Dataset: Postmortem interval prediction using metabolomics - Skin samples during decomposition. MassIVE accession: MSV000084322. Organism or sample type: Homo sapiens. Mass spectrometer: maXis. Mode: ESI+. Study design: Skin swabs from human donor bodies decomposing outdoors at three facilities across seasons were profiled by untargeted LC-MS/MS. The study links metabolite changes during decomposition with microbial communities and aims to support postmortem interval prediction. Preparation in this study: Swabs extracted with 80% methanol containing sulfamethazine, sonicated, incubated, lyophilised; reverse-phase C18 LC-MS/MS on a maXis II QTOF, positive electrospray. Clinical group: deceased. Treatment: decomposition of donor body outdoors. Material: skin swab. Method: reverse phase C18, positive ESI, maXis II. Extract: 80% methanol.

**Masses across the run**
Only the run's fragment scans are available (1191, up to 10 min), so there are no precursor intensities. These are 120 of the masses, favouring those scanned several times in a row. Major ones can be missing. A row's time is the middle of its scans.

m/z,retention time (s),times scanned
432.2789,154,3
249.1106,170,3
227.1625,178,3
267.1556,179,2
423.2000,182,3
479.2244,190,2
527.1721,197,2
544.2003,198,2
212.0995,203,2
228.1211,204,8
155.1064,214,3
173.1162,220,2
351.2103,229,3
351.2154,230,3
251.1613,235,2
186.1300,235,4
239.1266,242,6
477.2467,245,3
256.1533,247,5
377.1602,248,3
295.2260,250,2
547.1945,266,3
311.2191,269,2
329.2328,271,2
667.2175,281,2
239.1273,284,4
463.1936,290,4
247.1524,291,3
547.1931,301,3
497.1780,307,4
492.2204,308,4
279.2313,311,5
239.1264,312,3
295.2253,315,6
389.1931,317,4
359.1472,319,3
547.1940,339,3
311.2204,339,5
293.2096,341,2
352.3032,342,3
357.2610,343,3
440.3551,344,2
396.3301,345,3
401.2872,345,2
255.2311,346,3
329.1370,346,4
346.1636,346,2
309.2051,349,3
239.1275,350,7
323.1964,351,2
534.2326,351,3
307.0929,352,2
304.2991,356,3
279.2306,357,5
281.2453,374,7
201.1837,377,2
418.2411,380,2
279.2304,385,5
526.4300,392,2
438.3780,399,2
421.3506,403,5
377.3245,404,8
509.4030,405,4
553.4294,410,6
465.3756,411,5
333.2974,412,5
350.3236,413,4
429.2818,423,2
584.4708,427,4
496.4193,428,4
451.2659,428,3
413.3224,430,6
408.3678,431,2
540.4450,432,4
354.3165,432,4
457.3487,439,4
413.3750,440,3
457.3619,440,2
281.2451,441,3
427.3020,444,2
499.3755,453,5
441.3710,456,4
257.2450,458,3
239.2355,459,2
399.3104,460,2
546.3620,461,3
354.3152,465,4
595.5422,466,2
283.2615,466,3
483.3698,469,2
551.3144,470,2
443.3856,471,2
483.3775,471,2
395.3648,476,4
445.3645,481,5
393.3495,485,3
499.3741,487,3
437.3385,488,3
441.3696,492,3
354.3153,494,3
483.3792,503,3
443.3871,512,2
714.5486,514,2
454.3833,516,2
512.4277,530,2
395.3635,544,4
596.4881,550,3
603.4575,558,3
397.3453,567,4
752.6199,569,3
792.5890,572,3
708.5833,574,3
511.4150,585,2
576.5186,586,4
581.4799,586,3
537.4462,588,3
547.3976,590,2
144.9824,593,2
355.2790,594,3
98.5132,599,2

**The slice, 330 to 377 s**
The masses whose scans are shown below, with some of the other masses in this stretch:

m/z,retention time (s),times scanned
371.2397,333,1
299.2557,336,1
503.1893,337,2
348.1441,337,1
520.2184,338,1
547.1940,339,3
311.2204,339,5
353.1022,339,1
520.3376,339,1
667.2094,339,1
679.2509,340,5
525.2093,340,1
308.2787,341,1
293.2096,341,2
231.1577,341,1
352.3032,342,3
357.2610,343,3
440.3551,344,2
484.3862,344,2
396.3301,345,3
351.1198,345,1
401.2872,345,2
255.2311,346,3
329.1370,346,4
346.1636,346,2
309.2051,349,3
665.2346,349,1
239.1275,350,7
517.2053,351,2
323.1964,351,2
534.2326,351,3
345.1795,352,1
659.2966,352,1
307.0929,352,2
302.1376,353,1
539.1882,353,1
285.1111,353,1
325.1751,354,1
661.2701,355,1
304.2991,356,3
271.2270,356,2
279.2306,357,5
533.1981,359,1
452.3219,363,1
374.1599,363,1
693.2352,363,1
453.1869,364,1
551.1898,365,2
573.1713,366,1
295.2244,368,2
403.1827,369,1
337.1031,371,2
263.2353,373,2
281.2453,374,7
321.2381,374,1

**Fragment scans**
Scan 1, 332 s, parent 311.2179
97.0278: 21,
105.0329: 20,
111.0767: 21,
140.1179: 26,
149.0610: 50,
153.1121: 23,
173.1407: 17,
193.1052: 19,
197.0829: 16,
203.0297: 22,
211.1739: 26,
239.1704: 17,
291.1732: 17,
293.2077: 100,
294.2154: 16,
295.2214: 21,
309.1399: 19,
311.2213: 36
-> The ion is C18H31O4+. This scan alone may not settle the call. Much of the strong signal is not assigned to this ion.

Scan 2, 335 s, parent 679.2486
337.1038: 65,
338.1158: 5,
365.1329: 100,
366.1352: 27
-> Ion C38H40NaO10+, likely [2M+Na]+ of C19H20O5; structure open. Another ion of the same compound would help confirm this.

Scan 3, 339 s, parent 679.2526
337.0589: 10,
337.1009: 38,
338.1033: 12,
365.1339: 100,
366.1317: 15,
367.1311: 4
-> Tentative composition C38H40NaO10+. Another ion of the same compound would help confirm this.

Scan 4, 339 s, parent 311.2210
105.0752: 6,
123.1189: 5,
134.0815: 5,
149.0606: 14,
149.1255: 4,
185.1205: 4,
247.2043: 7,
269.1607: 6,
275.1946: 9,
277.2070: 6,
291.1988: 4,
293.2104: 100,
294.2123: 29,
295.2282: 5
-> Ion C18H31O4+, likely [M+H]+ of C18H30O4; structure open.
Candidates for C18H30O4 [M+H]+, with the chance of each:
Plymuthipyranone B, CCCCCCCCCC1CC(=O)C(=C(O)CCC)C(=O)O1 (13%)
5-hydroxy-2-(1-hydroxydodecylidene)cyclohexane-1,3-dione, CCCCCCCCCCCC(O)=C1C(=O)CC(O)CC1=O (4%)
3-(1-hydroxyoctylidene)-6-pentyloxane-2,4-dione, CCCCCCCC(O)=C1C(=O)CC(CCCCC)OC1=O (4%)
something else (79%)
Fragment ions:
149.0606 C9H9O2+
247.2043 C17H27O+ (CH2O2 + H2O lost)
293.2104 C18H29O3+ (H2O lost)

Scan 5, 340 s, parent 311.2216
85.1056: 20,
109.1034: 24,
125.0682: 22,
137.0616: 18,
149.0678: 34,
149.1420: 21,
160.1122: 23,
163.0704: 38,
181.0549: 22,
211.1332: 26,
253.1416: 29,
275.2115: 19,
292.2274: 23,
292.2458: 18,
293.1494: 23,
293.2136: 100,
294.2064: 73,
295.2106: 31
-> Tentative composition C18H31O4+. Much of the strong signal is not assigned to this ion.

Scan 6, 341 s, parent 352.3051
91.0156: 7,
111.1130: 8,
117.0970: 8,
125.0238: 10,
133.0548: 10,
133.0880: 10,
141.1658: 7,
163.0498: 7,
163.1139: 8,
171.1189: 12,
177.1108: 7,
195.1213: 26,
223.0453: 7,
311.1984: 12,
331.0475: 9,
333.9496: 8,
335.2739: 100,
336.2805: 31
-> Tentative composition C18H42NO5+.

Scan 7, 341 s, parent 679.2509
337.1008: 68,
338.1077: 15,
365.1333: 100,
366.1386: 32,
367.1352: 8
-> Ion C38H40NaO10+, likely [2M+Na]+ of C19H20O5; structure open. Likely class: Benzene and substituted derivatives. Another ion of the same compound would help confirm this.

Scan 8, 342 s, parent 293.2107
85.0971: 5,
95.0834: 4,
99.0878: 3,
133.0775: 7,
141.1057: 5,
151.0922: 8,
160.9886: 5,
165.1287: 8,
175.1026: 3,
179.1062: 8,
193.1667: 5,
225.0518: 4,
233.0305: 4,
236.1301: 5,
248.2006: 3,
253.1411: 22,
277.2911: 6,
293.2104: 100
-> Tentative composition C18H29O3+. This scan alone may not settle the call.

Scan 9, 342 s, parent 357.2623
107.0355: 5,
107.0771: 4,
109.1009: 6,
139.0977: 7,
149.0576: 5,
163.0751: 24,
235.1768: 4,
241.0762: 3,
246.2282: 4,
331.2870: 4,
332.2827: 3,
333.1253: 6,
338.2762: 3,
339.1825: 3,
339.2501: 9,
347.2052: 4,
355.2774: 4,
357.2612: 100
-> Tentative composition C20H37O5+. This scan alone may not settle the call.

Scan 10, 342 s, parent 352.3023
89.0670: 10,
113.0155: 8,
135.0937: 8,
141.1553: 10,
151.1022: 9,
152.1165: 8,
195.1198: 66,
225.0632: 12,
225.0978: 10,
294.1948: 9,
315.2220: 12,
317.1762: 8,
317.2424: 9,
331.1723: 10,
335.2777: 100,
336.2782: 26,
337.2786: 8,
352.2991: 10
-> Losses from the precursor: NH3 to 335.2777.

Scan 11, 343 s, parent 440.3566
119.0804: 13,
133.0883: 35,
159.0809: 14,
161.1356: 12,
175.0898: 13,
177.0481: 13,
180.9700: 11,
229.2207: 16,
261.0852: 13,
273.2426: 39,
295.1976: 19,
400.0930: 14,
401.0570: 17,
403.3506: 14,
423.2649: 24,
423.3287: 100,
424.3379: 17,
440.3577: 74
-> Ranked ion formulas (unconfirmed): C23H46N5O3+, score 0.09. Losses from the precursor: NH3 to 423.3287. By mass alone: 119.0804 C4H11N2O2+.

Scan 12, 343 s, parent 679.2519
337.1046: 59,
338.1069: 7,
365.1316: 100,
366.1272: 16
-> Ion C38H40NaO10+, likely [2M+Na]+ of C19H20O5; structure open. Another ion of the same compound would help confirm this.

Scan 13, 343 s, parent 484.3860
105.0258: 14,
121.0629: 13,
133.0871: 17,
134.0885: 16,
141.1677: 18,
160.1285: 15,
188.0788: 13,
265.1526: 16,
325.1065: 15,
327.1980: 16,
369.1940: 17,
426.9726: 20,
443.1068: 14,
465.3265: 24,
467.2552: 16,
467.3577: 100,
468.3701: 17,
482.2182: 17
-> Ranked ion formulas (unconfirmed): C23H55N3O5P+, score 0.23. Losses from the precursor: NH3 to 467.3577.

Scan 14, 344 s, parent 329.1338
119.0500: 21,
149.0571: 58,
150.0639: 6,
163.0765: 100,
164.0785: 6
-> Tentative composition C19H21O5+. This scan alone may not settle the call.
Fragment ions:
119.0500 C8H7O+
163.0765 C10H11O2+ (C9H10O3 lost)

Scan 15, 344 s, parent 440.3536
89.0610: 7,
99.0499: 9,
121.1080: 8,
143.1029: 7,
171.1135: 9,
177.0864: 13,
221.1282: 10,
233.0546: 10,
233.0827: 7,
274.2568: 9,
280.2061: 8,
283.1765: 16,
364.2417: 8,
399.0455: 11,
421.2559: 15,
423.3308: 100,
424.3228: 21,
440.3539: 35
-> Losses from the precursor: NH3 to 423.3308. By mass alone: 89.0610 C4H9O2+.

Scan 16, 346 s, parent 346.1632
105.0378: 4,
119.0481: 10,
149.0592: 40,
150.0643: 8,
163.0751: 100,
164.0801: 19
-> Ion C19H24NO5+, likely [M+NH4]+ of C19H20O5; structure open.
Candidates for C19H20O5 [M+NH4]+, with the chance of each:
2-(2-benzoyloxyethoxy)ethyl 4-methylbenzoate, Cc1ccc(C(=O)OCCOCCOC(=O)c2ccccc2)cc1 (40%)
something else (60%)
Fragment ions:
119.0481 C8H7O+
149.0592 C9H9O2+ (C10H15NO3 lost)
163.0751 C10H11O2+ (C9H13NO3 lost)

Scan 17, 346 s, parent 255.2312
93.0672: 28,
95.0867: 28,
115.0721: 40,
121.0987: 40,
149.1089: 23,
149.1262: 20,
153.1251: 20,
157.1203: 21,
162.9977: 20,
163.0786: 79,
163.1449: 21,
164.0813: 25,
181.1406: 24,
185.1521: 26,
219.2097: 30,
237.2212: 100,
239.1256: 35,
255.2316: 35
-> Ion C16H31O2+, likely [M+H]+ of C16H30O2; structure open. Much of the strong signal is not assigned to this ion.

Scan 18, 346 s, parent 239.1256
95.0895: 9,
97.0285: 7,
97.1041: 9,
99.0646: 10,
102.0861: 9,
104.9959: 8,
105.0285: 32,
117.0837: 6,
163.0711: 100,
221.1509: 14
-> The ion is C13H19O4+. This scan alone may not settle the call. Much of the strong signal is not assigned to this ion.

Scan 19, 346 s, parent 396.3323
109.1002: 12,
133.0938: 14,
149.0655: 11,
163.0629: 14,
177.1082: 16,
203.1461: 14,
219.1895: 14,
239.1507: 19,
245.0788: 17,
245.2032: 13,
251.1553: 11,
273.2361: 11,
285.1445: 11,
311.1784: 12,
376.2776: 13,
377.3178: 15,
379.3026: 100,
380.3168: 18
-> Ranked ion formulas (unconfirmed): C26H42N3+, score 0.33.

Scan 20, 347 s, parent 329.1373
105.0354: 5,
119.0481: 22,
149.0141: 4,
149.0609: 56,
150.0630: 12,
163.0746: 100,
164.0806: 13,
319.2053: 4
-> Elutes with scan 16, and together they fit one molecule, C19H20O5, as [M+NH4]+ there and [M+H]+ here. The ion is then C19H21O5+.
Fragment ions:
119.0481 C8H7O+
149.0609 C9H9O2+ (C10H12O3 lost)
163.0746 C10H11O2+ (C9H10O3 lost)

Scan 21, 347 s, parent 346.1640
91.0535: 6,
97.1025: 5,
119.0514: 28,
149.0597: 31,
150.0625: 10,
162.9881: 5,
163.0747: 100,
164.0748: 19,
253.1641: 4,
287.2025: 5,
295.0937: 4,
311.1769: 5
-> Tentative composition C19H24NO5+. This scan alone may not settle the call.
Fragment ions:
91.0535 C7H7+
97.1025 C7H13+
149.0597 C9H9O2+ (C10H15NO3 lost)
163.0747 C10H11O2+ (C9H13NO3 lost)

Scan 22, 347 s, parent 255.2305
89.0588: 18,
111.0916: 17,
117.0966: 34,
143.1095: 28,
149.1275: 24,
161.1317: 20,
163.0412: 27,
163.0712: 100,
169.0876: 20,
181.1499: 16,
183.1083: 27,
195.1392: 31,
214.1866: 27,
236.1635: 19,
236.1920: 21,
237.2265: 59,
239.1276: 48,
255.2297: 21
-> Tentative composition C16H31O2+. This scan alone may not settle the call. Much of the strong signal is not assigned to this ion.

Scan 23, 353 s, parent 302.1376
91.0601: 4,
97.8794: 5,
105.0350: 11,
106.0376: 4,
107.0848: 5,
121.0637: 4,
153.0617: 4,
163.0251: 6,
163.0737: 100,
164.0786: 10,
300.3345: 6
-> The ion is C17H20NO4+. Another ion of the same compound would help confirm this.
Fragment ions:
105.0350 C7H5O+ (C10H15NO3 lost)
107.0848 C8H11+ (C9H9NO4 lost)
121.0637 C8H9O+ (C9H11NO3 lost)
163.0737 C10H11O2+ (C7H9NO2 lost)

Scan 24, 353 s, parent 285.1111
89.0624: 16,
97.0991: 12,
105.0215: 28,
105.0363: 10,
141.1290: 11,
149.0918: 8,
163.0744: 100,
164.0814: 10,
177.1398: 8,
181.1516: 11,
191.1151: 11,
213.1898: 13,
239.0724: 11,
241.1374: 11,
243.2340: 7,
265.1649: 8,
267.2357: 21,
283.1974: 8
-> Likely CC(COC(=O)c1ccccc1)OC(=O)c1ccccc1 (C17H16O4, [M+H]+).

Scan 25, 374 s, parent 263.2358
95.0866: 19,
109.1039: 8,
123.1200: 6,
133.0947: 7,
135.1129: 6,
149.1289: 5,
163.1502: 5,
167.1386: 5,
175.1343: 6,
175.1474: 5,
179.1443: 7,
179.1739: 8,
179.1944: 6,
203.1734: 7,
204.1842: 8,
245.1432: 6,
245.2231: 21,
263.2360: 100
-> The ion is C18H31O+.

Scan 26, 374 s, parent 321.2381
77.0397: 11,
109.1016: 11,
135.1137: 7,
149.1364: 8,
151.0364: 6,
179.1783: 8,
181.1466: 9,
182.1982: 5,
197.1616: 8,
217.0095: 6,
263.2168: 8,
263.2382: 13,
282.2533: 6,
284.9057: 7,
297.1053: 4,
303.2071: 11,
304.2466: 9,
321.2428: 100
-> Tentative composition C20H33O3+. This scan alone may not settle the call.

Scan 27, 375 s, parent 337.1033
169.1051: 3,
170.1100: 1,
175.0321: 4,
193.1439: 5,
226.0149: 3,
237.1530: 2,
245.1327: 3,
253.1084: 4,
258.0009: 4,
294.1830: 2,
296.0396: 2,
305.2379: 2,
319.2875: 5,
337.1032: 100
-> Tentative composition C18H18NaO5+. Another ion of the same compound would help confirm this.

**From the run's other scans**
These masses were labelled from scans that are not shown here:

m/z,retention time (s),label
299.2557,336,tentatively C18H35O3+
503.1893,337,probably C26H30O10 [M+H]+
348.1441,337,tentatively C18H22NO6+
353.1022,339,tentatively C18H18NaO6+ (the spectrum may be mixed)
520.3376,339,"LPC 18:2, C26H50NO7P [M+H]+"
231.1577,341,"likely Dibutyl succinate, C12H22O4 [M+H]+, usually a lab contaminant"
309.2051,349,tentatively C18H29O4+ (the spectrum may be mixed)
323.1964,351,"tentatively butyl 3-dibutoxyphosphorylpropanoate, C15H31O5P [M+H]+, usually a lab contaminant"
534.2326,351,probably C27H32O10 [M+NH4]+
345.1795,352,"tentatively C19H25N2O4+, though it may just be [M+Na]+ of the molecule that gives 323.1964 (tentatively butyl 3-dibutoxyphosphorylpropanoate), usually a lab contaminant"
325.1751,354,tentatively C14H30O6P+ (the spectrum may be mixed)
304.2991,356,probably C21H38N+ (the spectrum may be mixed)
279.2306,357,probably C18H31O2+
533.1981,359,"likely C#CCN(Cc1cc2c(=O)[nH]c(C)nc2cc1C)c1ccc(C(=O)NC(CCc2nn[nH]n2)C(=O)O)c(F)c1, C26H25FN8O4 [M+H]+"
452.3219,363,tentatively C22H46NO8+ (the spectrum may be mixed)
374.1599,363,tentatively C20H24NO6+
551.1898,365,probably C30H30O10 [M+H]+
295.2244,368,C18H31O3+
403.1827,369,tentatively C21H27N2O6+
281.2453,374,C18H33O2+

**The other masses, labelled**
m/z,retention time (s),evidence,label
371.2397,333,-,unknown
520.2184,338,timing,probably [M+NH4]+ of the molecule that gives 503.1893 (C26H30O10)
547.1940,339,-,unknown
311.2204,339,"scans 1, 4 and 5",probably C18H30O4 [M+H]+
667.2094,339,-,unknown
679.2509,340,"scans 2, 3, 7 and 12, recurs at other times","probably C19H20O5 [2M+Na]+ (perhaps background, or a peak's tail)"
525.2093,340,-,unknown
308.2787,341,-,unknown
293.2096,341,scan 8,tentatively C18H29O3+
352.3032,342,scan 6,tentatively C18H42NO5+
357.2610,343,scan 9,tentatively C20H37O5+
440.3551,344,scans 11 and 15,unknown
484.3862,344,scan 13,unknown
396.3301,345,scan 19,unknown
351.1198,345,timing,probably [M+Na]+ of the molecule that gives 329.1370 (C19H20O5)
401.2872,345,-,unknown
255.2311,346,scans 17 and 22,probably C16H30O2 [M+H]+ (the spectrum may be mixed)
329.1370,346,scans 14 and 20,probably C19H20O5 [M+H]+
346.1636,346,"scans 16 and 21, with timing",probably [M+NH4]+ of the molecule that gives 329.1370 (C19H20O5)
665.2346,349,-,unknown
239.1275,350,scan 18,probably C13H19O4+ (the spectrum may be mixed)
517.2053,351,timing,probably [M+H]+ of the molecule that gives 534.2326 (C27H32O10)
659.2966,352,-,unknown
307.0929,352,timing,"probably [M+Na]+ of the molecule that gives 285.1111 (likely CC(COC(=O)c1ccccc1)OC(=O)c1ccccc1), usually a lab contaminant"
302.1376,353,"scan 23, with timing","probably [M+NH4]+ of the molecule that gives 285.1111 (likely CC(COC(=O)c1ccccc1)OC(=O)c1ccccc1), usually a lab contaminant"
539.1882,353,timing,probably [M+Na]+ of the molecule that gives 534.2326 (C27H32O10)
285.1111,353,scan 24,"likely CC(COC(=O)c1ccccc1)OC(=O)c1ccccc1, C17H16O4 [M+H]+, usually a lab contaminant"
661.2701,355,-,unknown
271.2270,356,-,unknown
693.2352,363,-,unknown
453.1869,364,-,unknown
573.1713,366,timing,probably [M+Na]+ of the molecule that gives 551.1898 (C30H30O10)
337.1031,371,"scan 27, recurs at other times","tentatively C18H18NaO5+ (perhaps background, or a peak's tail)"
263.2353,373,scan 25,probably C18H31O+
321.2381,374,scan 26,tentatively C20H33O3+

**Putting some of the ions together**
- At 337 s, 2 masses probably come from one molecule, C26H30O10: 503.1893 [M+H]+ and 520.2184 [M+NH4]+.
- At 346 s, 3 masses probably come from one molecule, C19H20O5: 329.1370 [M+H]+, 351.1198 [M+Na]+ and 346.1636 [M+NH4]+.
- At 351 s, 3 masses probably come from one molecule, C27H32O10: 534.2326 [M+NH4]+, 517.2053 [M+H]+ and 539.1882 [M+Na]+.
- At 353 s, 3 masses probably come from one molecule, likely CC(COC(=O)c1ccccc1)OC(=O)c1ccccc1 (C17H16O4), usually a lab contaminant: 285.1111 [M+H]+, 307.0929 [M+Na]+ and 302.1376 [M+NH4]+.
- At 365 s, 2 masses probably come from one molecule, C30H30O10: 551.1898 [M+H]+ and 573.1713 [M+Na]+.